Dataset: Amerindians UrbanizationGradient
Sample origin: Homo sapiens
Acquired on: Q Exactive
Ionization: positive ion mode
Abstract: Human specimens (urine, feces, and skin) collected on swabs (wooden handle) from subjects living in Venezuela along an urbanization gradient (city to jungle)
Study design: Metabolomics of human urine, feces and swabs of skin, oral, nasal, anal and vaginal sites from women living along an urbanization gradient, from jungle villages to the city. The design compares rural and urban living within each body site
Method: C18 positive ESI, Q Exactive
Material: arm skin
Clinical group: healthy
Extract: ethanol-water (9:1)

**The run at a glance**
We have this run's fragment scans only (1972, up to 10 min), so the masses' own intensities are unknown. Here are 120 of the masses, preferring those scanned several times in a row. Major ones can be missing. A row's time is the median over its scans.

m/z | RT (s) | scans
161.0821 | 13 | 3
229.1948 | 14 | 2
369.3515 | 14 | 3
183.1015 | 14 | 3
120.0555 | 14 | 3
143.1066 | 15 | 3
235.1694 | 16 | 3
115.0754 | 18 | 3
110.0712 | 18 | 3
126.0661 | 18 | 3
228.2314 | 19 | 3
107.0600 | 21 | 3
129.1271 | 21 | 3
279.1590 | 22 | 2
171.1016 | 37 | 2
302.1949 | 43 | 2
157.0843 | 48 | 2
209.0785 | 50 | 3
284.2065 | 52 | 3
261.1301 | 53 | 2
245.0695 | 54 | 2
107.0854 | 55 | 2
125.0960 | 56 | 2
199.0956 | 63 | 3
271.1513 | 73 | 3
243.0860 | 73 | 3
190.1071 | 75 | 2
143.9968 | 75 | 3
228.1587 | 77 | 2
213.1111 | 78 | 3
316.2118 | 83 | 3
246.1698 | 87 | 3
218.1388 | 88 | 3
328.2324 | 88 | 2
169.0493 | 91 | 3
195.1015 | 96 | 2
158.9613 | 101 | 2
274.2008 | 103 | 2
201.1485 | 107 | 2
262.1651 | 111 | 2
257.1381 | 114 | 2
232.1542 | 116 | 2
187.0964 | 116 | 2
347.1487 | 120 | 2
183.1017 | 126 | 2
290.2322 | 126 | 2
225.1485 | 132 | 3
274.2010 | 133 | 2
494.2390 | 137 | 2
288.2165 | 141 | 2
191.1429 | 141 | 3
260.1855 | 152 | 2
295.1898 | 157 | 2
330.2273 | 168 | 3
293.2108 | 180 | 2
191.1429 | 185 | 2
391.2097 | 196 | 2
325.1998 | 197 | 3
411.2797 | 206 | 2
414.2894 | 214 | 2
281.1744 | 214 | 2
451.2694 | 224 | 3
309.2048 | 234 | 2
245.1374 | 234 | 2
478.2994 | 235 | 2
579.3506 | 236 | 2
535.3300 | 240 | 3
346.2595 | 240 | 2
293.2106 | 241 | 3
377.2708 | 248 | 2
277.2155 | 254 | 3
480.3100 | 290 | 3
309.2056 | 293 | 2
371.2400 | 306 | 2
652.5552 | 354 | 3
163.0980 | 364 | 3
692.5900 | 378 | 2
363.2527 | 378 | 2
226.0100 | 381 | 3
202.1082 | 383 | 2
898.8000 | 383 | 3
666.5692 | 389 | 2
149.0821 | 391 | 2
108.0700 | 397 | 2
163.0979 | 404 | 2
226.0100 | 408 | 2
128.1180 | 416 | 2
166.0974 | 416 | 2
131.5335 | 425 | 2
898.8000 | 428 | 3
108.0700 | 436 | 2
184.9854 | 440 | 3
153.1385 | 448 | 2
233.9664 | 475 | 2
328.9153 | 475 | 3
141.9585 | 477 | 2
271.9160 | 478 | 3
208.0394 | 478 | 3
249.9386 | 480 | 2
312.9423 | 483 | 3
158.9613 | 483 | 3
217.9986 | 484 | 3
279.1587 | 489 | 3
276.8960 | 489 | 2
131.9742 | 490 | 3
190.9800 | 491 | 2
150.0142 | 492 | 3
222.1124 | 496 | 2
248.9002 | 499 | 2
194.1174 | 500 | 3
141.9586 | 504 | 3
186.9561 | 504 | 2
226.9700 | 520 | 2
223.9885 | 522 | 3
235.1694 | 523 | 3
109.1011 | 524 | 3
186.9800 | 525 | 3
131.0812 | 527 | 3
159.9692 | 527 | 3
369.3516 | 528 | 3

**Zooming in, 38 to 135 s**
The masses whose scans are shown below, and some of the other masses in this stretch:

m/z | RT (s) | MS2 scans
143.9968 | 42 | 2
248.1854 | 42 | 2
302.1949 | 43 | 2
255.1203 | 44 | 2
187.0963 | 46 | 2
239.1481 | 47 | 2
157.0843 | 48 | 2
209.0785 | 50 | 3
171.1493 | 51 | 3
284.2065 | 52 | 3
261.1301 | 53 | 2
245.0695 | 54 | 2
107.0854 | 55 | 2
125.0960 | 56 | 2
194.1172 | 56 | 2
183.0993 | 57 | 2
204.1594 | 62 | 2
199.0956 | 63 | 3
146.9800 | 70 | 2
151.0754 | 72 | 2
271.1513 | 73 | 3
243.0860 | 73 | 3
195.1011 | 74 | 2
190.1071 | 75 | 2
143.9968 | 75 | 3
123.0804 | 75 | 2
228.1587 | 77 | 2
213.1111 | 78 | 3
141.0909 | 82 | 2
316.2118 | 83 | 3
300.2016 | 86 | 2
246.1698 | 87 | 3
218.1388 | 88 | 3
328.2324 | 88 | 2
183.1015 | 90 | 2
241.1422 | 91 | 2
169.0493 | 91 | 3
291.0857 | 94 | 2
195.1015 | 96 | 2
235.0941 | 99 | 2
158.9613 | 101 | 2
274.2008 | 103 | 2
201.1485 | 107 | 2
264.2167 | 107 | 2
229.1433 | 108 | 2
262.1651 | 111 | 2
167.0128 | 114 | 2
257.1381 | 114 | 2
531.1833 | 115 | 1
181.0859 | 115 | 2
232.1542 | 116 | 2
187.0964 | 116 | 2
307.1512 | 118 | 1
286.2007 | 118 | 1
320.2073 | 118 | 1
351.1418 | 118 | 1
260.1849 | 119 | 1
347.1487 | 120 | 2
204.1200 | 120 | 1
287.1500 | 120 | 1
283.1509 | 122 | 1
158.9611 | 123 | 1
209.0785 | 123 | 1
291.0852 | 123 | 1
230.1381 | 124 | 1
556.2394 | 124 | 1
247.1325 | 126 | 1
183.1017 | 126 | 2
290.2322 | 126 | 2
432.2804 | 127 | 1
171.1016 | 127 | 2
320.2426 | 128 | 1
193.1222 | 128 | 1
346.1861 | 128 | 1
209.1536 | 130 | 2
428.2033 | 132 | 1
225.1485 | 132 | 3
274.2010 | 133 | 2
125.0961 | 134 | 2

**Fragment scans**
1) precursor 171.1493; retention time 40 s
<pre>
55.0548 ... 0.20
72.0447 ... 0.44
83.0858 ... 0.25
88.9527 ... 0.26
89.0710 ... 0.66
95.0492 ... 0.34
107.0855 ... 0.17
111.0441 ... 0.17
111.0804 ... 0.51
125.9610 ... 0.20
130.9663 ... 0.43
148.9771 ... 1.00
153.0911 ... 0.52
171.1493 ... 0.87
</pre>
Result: Best ion formula, uncertain: C9H19N2O+.

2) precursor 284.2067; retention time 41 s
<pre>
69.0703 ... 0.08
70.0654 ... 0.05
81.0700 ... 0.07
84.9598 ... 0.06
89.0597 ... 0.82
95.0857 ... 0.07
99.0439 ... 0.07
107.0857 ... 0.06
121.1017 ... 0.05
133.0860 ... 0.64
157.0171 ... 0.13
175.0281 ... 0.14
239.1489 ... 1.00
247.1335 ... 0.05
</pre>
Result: Likely formula C12H26O6 ([M+NH4]+, ion C12H30NO6+). Estimated probability 0.79.
Annotated peaks: 69.0703: C5H9+; 81.0700: C6H9+; 89.0597: C4H9O2+; 95.0857: C7H11+; 99.0439: C5H7O2+; 107.0857: C8H11+; 239.1489: C10H23O6+ loss of C2H7N

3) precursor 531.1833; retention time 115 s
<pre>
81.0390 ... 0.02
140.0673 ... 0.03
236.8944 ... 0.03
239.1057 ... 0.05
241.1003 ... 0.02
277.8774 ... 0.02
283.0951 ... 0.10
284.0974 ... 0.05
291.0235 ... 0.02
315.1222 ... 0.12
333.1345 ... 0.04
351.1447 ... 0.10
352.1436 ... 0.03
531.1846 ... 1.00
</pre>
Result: Likely formula C25H32O11 ([M+Na]+, ion C25H32NaO11+). Another ion of the same compound would help confirm this. Estimated probability 0.92.
Annotated peaks: 333.1345: C18H21O6+ loss of C7H11NaO5; 351.1447: C18H23O7+ loss of C7H9NaO4; 531.1846: C25H32NaO11+ (precursor)

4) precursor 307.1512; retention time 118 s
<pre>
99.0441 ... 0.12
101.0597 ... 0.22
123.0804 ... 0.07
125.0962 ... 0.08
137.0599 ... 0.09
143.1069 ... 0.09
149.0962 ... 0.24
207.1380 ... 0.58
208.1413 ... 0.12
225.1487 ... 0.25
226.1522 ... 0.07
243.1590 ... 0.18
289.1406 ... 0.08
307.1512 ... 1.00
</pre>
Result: Likely formula C15H24O5 ([M+Na]+, ion C15H24NaO5+). Estimated probability 0.78.
Annotated peaks: 99.0441: C5H7O2+; 101.0597: C5H9O2+; 137.0599: C8H9O2+ loss of C7H15NaO3; 143.1069: C8H15O2+ loss of C7H9NaO3; 149.0962: C10H13O+ loss of C5H11NaO4; 207.1380: C13H19O2+ loss of C2H5NaO3; 225.1487: C13H21O3+ loss of C2H3NaO2; 243.1590: C13H23O4+ loss of C2HNaO; 289.1406: C15H22NaO4+ loss of H2O; 307.1512: C15H24NaO5+ (precursor)

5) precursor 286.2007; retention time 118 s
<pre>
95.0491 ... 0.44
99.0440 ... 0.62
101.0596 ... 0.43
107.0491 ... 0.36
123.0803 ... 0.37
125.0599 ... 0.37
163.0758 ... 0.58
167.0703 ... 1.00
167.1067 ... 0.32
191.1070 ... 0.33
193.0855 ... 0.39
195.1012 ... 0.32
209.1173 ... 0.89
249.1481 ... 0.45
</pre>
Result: Likely formula C15H24O4 ([M+NH4]+, ion C15H28NO4+). Estimated probability 0.78.
Annotated peaks: 95.0491: C6H7O+ loss of C9H21NO3; 99.0440: C5H7O2+ loss of C10H21NO2; 101.0596: C5H9O2+ loss of C10H19NO2; 107.0491: C7H7O+; 125.0599: C7H9O2+ loss of C8H19NO2; 167.1067: C10H15O2+ loss of C5H13NO2; 191.1070: C12H15O2+; 209.1173: C12H17O3+

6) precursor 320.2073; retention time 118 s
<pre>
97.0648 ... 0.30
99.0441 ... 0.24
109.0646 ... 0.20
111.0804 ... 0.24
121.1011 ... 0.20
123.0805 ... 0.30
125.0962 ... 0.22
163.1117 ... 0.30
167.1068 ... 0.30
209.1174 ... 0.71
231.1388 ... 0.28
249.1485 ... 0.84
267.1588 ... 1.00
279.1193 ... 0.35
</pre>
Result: Likely formula C15H26O6 ([M+NH4]+, ion C15H30NO6+). Estimated probability 0.92.
Annotated peaks: 97.0648: C6H9O+; 99.0441: C5H7O2+; 109.0646: C7H9O+; 111.0804: C7H11O+; 163.1117: C11H15O+; 167.1068: C10H15O2+; 209.1174: C12H17O3+; 231.1388: C15H19O2+; 249.1485: C15H21O3+; 267.1588: C15H23O4+ loss of 2 H2O + NH3

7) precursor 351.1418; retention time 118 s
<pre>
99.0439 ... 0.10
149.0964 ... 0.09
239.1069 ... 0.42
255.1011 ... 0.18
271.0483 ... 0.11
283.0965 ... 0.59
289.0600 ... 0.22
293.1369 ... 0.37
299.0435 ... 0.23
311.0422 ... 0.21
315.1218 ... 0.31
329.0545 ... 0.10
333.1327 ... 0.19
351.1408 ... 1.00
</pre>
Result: Candidate ion formulas, none certain: C18H23O7+, score 0.43. Mass differences fit H2O to 333.1327, 2 H2O to 315.1218.

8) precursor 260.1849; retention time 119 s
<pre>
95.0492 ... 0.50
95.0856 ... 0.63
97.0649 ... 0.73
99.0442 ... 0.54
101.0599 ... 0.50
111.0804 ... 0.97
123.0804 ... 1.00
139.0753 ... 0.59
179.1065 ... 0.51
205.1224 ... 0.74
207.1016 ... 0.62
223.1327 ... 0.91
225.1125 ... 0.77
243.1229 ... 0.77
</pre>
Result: Likely formula C13H22O4 ([M+NH4]+, ion C13H26NO4+). Estimated probability 0.77.
Annotated peaks: 95.0492: C6H7O+; 95.0856: C7H11+ loss of C6H15NO4; 97.0649: C6H9O+ loss of C7H17NO3; 99.0442: C5H7O2+ loss of C8H19NO2; 101.0599: C5H9O2+ loss of C8H17NO2; 111.0804: C7H11O+ loss of C6H15NO3; 139.0753: C8H11O2+; 179.1065: C11H15O2+

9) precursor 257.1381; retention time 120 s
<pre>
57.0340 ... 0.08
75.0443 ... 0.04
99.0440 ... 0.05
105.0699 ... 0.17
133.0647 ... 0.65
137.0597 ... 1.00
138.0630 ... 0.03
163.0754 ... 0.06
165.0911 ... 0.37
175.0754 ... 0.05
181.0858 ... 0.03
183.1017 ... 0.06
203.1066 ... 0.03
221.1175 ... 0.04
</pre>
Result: Tentatively 2-[4-(3-Hydroxypropyl)-2-methoxyphenoxy]-1,3-propanediol, COc1cc(CCCO)ccc1OC(CO)CO (C13H20O5, [M+H]+). Estimated probability 0.64. Class: Phenol ethers.
Ranked candidates for C13H20O5 [M+H]+: 2-[4-(3-Hydroxypropyl)-2-methoxyphenoxy]-1,3-propanediol, COc1cc(CCCO)ccc1OC(CO)CO: 0.64; none of these: 0.36
Annotated peaks: 57.0340: C3H5O+; 99.0440: C5H7O2+ loss of C8H14O3; 105.0699: C8H9+ loss of C5H12O5; 133.0647: C9H9O+; 137.0597: C8H9O2+ loss of C5H12O3; 163.0754: C10H11O2+; 165.0911: C10H13O2+ loss of C3H8O3; 175.0754: C11H11O2+; 183.1017: C10H15O3+ loss of C3H6O2

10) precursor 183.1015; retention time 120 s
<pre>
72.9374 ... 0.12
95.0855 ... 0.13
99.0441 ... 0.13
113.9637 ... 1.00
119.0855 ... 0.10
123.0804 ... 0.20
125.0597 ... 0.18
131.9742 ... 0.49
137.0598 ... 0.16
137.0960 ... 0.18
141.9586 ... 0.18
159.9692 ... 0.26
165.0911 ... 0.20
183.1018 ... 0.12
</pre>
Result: Likely formula C10H14O3 ([M+H]+, ion C10H15O3+). Some main peaks are unassigned, so the spectrum may be mixed.

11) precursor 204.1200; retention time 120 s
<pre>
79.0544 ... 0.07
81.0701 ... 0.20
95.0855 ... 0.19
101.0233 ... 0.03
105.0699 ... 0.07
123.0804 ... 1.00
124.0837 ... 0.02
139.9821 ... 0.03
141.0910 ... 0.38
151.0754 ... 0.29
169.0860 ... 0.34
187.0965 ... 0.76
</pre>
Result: Not annotated.

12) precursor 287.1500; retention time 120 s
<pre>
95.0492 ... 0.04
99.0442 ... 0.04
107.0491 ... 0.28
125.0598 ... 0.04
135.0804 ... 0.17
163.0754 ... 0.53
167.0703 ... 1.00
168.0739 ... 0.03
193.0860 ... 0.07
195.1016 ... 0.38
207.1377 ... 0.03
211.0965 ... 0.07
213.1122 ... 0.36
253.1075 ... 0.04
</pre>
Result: Likely formula C14H22O6 ([M+H]+, ion C14H23O6+). Estimated probability 0.86.
Ranked candidates for C14H22O6 [M+H]+: COc1cc(CCCO)cc(OC)c1OC(CO)CO: 0.14; none of these: 0.86
Annotated peaks: 95.0492: C6H7O+ loss of C8H16O5; 107.0491: C7H7O+ loss of C7H16O5; 135.0804: C9H11O+ loss of C5H12O5; 167.0703: C9H11O3+ loss of C5H12O3; 193.0860: C11H13O3+; 195.1016: C11H15O3+ loss of C3H8O3; 211.0965: C11H15O4+ loss of C3H8O2; 213.1122: C11H17O4+ loss of C3H6O2

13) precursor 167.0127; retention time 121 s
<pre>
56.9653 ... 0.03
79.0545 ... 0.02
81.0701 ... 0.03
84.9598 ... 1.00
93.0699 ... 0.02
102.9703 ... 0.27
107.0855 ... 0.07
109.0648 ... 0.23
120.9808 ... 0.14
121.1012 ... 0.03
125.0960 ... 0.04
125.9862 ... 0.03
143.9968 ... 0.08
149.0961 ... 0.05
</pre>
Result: Reads as calcium adduct ion (CaC5H7N2O2+). Estimated probability 0.54.

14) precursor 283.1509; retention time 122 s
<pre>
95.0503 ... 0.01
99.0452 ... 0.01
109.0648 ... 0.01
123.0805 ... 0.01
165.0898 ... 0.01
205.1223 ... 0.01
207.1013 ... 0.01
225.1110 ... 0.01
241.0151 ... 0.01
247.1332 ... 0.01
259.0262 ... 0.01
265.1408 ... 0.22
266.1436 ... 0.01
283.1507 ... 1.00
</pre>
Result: Likely formula C13H24O5 ([M+Na]+, ion C13H24NaO5+). Estimated probability 0.81.
Annotated peaks: 265.1408: C13H22NaO4+ loss of H2O; 283.1507: C13H24NaO5+ (precursor)

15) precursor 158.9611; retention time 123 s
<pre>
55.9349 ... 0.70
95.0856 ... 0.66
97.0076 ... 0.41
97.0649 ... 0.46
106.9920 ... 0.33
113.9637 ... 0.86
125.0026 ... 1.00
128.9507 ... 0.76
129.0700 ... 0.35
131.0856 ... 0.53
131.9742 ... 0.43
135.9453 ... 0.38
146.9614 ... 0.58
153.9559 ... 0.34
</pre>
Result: Reads as iron adduct ion (FeC3H5NO3+). Estimated probability 0.97.

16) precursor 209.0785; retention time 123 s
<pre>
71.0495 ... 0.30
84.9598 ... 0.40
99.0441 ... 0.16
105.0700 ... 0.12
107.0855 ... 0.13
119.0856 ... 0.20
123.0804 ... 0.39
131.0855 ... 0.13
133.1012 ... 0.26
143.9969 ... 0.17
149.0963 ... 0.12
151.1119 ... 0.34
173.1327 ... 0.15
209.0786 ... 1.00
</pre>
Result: Best ion formula, uncertain: C9H14NaO4+. Estimated probability 0.56.
Annotated peaks: 71.0495: C4H7O+ loss of C5H7NaO3; 99.0441: C5H7O2+ loss of C4H7NaO2; 105.0700: C8H9+; 107.0855: C8H11+ loss of CH3NaO4; 209.0786: C9H14NaO4+ (precursor)

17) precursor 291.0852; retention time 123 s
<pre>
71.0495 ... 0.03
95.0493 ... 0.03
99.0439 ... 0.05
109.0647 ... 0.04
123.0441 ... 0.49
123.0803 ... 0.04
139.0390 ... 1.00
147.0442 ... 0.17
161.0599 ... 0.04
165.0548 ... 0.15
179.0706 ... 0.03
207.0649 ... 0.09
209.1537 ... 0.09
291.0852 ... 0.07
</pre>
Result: Formula C15H14O6, ion [M+H]+. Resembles epicatechin (Oc1cc(O)c2c(c1)OC(c1ccc(O)c(O)c1)C(O)C2) but not peak for peak; possibly an isomer. Alternative with the same formula: 3`,4,4`,5,7-Pentahydroxyflavan (Oc1cc(O)c2c(c1)OC(c1ccc(O)c(O)c1)CC2O).
Annotated peaks: 95.0493: C6H7O+ loss of C9H8O5; 123.0441: C7H7O2+ loss of C8H8O4; 139.0390: C7H7O3+ loss of C8H8O3; 147.0442: C9H7O2+ loss of C6H8O4; 161.0599: C10H9O2+ loss of C5H6O4; 165.0548: C9H9O3+ loss of C6H6O3; 179.0706: C10H11O3+ loss of C5H4O3; 207.0649: C11H11O4+ loss of C4H4O2; 291.0852: C15H15O6+ (precursor)

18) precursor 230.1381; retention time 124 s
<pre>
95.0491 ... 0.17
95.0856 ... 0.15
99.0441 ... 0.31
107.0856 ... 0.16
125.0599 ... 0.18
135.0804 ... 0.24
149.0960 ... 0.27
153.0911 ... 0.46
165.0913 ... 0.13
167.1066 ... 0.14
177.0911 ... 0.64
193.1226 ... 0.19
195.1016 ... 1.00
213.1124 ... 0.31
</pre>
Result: Composition C11H20NO4+; not identified further. Estimated probability 0.99.
Annotated peaks: 95.0491: C6H7O+ loss of C5H13NO3; 95.0856: C7H11+ loss of C4H9NO4; 99.0441: C5H7O2+ loss of C6H13NO2; 107.0856: C8H11+ loss of C3H9NO4; 125.0599: C7H9O2+ loss of C4H11NO2; 135.0804: C9H11O+; 149.0960: C10H13O+; 153.0911: C9H13O2+ loss of C2H7NO2; 165.0913: C10H13O2+; 167.1066: C10H15O2+ loss of CH5NO2; 177.0911: C11H13O2+ loss of 2 H2O + NH3; 195.1016: C11H15O3+ loss of H2O + NH3; 213.1124: C11H17O4+ loss of NH3

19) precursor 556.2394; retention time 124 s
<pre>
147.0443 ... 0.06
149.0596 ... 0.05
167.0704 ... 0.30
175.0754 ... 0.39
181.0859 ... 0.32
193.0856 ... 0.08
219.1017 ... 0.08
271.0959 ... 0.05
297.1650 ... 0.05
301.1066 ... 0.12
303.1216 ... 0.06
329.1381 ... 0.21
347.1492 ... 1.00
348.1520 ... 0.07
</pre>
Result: Likely formula C26H34O12 ([M+NH4]+, ion C26H38NO12+). Estimated probability 0.97. Class: 2-arylbenzofuran flavonoids.
Annotated peaks: 147.0443: C9H7O2+; 149.0596: C9H9O2+; 167.0704: C9H11O3+; 175.0754: C11H11O2+; 181.0859: C10H13O3+; 193.0856: C11H13O3+; 219.1017: C13H15O3+; 271.0959: C16H15O4+; 297.1650: C23H21+; 301.1066: C17H17O5+; 303.1216: C17H19O5+; 329.1381: C19H21O5+; 347.1492: C19H23O6+

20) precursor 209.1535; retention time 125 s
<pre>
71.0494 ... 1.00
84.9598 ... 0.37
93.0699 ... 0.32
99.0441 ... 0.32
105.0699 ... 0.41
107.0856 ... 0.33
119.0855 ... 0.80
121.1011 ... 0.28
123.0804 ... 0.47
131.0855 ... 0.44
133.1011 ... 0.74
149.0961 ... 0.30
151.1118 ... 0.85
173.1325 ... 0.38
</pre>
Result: Likely formula C13H20O2 ([M+H]+, ion C13H21O2+). Estimated probability 0.78.
Ranked candidates for C13H20O2 [M+H]+: CC(=O)C=CC12OC1(C)CCCC2(C)C: 0.09; 3,5,5-trimethyl-4-(3-oxobutyl)cyclohex-2-en-1-one, CC(=O)CCC1C(C)=CC(=O)CC1(C)C: 0.09; none of these: 0.82
Annotated peaks: 71.0494: C4H7O+ loss of C9H14O; 93.0699: C7H9+ loss of C6H12O2; 99.0441: C5H7O2+ loss of C8H14; 105.0699: C8H9+ loss of C5H12O2; 107.0856: C8H11+ loss of C5H10O2; 119.0855: C9H11+ loss of C4H10O2; 131.0855: C10H11+; 149.0961: C10H13O+ loss of C3H8O; 151.1118: C10H15O+ loss of C3H6O; 173.1325: C13H17+ loss of 2 H2O

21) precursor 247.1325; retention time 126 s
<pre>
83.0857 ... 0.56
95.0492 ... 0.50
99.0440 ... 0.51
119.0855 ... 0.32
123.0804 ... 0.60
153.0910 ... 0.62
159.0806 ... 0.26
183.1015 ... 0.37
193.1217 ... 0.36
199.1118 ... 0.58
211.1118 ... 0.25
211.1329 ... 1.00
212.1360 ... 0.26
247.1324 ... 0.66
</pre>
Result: Composition C15H19O3+; not identified further. Estimated probability 1.00.
Annotated peaks: 83.0857: C6H11+ loss of C9H8O3; 95.0492: C6H7O+ loss of C9H12O2; 99.0440: C5H7O2+ loss of C10H12O; 119.0855: C9H11+ loss of C6H8O3; 153.0910: C9H13O2+ loss of C6H6O; 159.0806: C11H11O+ loss of C4H8O2; 183.1015: C10H15O3+ loss of C5H4; 193.1217: C12H17O2+ loss of C3H2O; 199.1118: C14H15O+ loss of CH4O2; 211.1118: C15H15O+ loss of 2 H2O; 247.1324: C15H19O3+ (precursor)

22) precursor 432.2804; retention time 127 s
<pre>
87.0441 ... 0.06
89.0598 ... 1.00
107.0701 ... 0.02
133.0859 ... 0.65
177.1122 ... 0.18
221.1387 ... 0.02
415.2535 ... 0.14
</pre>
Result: [M+NH4]+ of C18H38O10, probably Nonaethylene glycol, OCCOCCOCCOCCOCCOCCOCCOCCOCCO. Estimated probability 0.88. Class: Organooxygen compounds.
Ranked candidates for C18H38O10 [M+NH4]+: Nonaethylene glycol, OCCOCCOCCOCCOCCOCCOCCOCCOCCO: 0.88; none of these: 0.12
Annotated peaks: 87.0441: C4H7O2+; 89.0598: C4H9O2+ (*CCOCCO); 177.1122: C8H17O4+ (*CCOCCOCCOCCO); 415.2535: C18H39O10+ loss of NH3

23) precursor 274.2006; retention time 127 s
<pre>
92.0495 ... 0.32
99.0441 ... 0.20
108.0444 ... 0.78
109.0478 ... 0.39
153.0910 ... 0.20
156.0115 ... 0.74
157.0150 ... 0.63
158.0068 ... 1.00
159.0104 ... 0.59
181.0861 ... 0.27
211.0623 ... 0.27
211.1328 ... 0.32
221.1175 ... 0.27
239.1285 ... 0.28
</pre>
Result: Best ion formula, uncertain: C14H28NO4+. This scan alone may not settle the call. Some main peaks are unassigned, so the spectrum may be mixed.

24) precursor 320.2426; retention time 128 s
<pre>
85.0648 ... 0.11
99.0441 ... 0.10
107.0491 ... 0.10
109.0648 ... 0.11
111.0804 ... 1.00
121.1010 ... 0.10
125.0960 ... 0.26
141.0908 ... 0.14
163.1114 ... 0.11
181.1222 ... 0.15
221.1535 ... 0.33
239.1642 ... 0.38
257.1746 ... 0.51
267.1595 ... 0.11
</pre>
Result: Likely formula C16H30O5 ([M+NH4]+, ion C16H34NO5+). Estimated probability 0.85.
Annotated peaks: 85.0648: C5H9O+; 99.0441: C5H7O2+; 107.0491: C7H7O+; 109.0648: C7H9O+; 111.0804: C7H11O+; 141.0908: C8H13O2+; 163.1114: C11H15O+; 221.1535: C14H21O2+; 239.1642: C14H23O3+; 257.1746: C14H25O4+

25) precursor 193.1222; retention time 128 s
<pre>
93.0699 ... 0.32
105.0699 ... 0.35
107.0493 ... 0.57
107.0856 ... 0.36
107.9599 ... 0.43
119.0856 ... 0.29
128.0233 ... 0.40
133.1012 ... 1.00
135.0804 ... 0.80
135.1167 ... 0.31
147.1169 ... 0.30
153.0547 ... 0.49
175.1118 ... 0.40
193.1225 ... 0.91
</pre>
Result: Likely formula C12H16O2 ([M+H]+, ion C12H17O2+). Estimated probability 0.75.
Annotated peaks: 93.0699: C7H9+ loss of C5H8O2; 105.0699: C8H9+ loss of C4H8O2; 107.0493: C7H7O+ loss of C5H10O; 107.0856: C8H11+ loss of C4H6O2; 119.0856: C9H11+ loss of C3H6O2; 135.0804: C9H11O+ loss of C3H6O; 135.1167: C10H15+ loss of C2H2O2; 147.1169: C11H15+ loss of CH2O2; 175.1118: C12H15O+ loss of H2O; 193.1225: C12H17O2+ (precursor)

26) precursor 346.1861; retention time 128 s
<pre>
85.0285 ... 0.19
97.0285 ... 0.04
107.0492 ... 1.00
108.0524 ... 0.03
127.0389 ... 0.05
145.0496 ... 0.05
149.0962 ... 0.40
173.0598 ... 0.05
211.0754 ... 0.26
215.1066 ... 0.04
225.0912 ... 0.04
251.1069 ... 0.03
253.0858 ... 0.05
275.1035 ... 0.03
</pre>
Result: Tentatively Rhododendrin, CC(CCc1ccc(O)cc1)OC1OC(CO)C(O)C(O)C1O or a related isomer (C16H24O7, [M+NH4]+). Estimated probability 0.69.
Annotated peaks: 85.0285: C4H5O2+; 107.0492: C7H7O+; 127.0389: C6H7O3+; 145.0496: C6H9O4+; 149.0962: C10H13O+ loss of C6H15NO6; 173.0598: C11H9O2+

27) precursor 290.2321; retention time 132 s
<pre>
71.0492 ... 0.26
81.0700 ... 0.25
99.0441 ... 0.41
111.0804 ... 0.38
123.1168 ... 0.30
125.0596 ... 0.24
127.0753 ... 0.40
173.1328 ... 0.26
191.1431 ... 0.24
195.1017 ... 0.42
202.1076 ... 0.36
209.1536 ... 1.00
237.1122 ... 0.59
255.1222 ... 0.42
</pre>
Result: Best ion formula, uncertain: C15H32NO4+. Estimated probability 0.61.
Annotated peaks: 71.0492: C4H7O+; 81.0700: C6H9+; 99.0441: C5H7O2+; 111.0804: C7H11O+; 123.1168: C9H15+; 125.0596: C7H9O2+; 127.0753: C7H11O2+; 173.1328: C13H17+; 191.1431: C13H19O+; 209.1536: C13H21O2+

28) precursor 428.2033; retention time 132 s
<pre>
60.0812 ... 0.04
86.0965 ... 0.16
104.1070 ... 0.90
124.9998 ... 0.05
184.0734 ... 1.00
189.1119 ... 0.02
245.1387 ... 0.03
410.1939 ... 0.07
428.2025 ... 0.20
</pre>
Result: Probably LPC 9:1;O2, C17H34NO9P, as [M+H]+. Estimated probability 0.78.
Annotated peaks: 60.0812: C3H10N+; 86.0965: C5H12N+; 104.1070: C5H14NO+; 124.9998: C2H6O4P+; 184.0734: C5H15NO4P+; 410.1939: C17H33NO8P+ loss of H2O; 428.2025: C17H35NO9P+ (precursor)

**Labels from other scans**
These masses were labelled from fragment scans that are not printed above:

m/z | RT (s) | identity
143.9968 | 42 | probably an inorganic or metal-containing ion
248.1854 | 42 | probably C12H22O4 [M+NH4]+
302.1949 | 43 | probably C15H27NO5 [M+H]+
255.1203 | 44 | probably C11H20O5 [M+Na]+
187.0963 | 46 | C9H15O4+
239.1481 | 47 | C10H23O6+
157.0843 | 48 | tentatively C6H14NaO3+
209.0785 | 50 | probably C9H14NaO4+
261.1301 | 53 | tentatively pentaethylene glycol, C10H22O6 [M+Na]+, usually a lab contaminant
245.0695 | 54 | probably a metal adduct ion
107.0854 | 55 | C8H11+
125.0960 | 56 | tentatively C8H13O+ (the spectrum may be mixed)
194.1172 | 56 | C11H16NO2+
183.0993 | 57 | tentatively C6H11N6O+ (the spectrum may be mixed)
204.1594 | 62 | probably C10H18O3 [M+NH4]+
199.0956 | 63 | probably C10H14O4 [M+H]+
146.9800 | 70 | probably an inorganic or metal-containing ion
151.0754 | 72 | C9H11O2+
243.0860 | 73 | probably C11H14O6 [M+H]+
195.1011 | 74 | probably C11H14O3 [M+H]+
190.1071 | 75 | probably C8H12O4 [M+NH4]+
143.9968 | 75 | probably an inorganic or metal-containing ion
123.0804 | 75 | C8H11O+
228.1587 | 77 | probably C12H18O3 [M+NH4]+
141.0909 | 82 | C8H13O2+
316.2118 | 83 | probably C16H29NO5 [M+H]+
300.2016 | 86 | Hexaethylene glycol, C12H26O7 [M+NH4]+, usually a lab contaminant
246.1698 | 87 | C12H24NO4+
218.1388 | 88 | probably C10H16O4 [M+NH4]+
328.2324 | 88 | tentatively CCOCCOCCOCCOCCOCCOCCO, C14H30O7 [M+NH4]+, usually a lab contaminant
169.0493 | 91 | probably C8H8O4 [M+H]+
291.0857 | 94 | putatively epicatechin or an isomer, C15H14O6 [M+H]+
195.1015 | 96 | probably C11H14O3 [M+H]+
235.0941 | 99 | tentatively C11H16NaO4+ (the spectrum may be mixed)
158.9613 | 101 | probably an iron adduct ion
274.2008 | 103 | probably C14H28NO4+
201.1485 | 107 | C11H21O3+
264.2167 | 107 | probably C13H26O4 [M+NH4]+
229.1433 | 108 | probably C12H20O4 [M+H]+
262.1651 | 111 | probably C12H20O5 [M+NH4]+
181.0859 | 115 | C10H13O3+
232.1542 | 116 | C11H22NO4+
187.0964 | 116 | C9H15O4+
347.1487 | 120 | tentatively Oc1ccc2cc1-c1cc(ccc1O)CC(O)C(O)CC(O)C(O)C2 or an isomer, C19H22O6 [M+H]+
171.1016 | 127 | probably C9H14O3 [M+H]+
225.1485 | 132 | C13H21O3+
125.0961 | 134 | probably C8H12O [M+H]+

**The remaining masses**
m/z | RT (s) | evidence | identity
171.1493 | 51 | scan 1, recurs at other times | tentatively C9H19N2O+ (perhaps background, or a peak's tail)
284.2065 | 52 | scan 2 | probably C12H26O6 [M+NH4]+
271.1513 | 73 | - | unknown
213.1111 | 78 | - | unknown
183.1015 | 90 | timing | probably [M+H-H2O]+ of the molecule that gives 218.1388 (C10H16O4)
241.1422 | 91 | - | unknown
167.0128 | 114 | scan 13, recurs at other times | probably a calcium adduct ion (perhaps background, or a peak's tail)
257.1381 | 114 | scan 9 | tentatively 2-[4-(3-Hydroxypropyl)-2-methoxyphenoxy]-1,3-propanediol, C13H20O5 [M+H]+
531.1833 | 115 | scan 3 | probably C25H32O11 [M+Na]+
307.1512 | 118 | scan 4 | probably C15H24O5 [M+Na]+
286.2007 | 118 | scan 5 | probably C15H24O4 [M+NH4]+
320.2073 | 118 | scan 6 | probably C15H26O6 [M+NH4]+
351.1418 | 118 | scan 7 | unknown
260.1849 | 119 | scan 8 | probably C13H22O4 [M+NH4]+
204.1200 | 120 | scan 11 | unknown
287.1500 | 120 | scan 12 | probably C14H22O6 [M+H]+
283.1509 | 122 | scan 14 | probably C13H24O5 [M+Na]+
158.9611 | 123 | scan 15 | probably an iron adduct ion
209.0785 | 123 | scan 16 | tentatively C9H14NaO4+
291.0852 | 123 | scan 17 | tentatively epicatechin or an isomer, C15H14O6 [M+H]+
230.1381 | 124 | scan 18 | C11H20NO4+
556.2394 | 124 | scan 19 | probably C26H34O12 [M+NH4]+
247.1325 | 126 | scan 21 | C15H19O3+
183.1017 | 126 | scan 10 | probably C10H14O3 [M+H]+ (the spectrum may be mixed)
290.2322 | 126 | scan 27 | tentatively C15H32NO4+
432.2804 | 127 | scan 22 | likely Nonaethylene glycol, C18H38O10 [M+NH4]+, usually a lab contaminant
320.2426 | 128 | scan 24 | probably C16H30O5 [M+NH4]+
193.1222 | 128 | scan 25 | probably C12H16O2 [M+H]+
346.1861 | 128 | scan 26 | tentatively Rhododendrin or an isomer, C16H24O7 [M+NH4]+
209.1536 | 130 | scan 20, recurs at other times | probably C13H20O2 [M+H]+ (perhaps background, or a peak's tail)
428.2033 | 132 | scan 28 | likely LPC 9:1;O2, C17H34NO9P [M+H]+
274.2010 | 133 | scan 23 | tentatively C14H28NO4+ (the spectrum may be mixed)

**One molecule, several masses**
- At 88 s, 2 masses probably come from one molecule, C10H16O4: 218.1388 [M+NH4]+ and 183.1015 [M+H-H2O]+.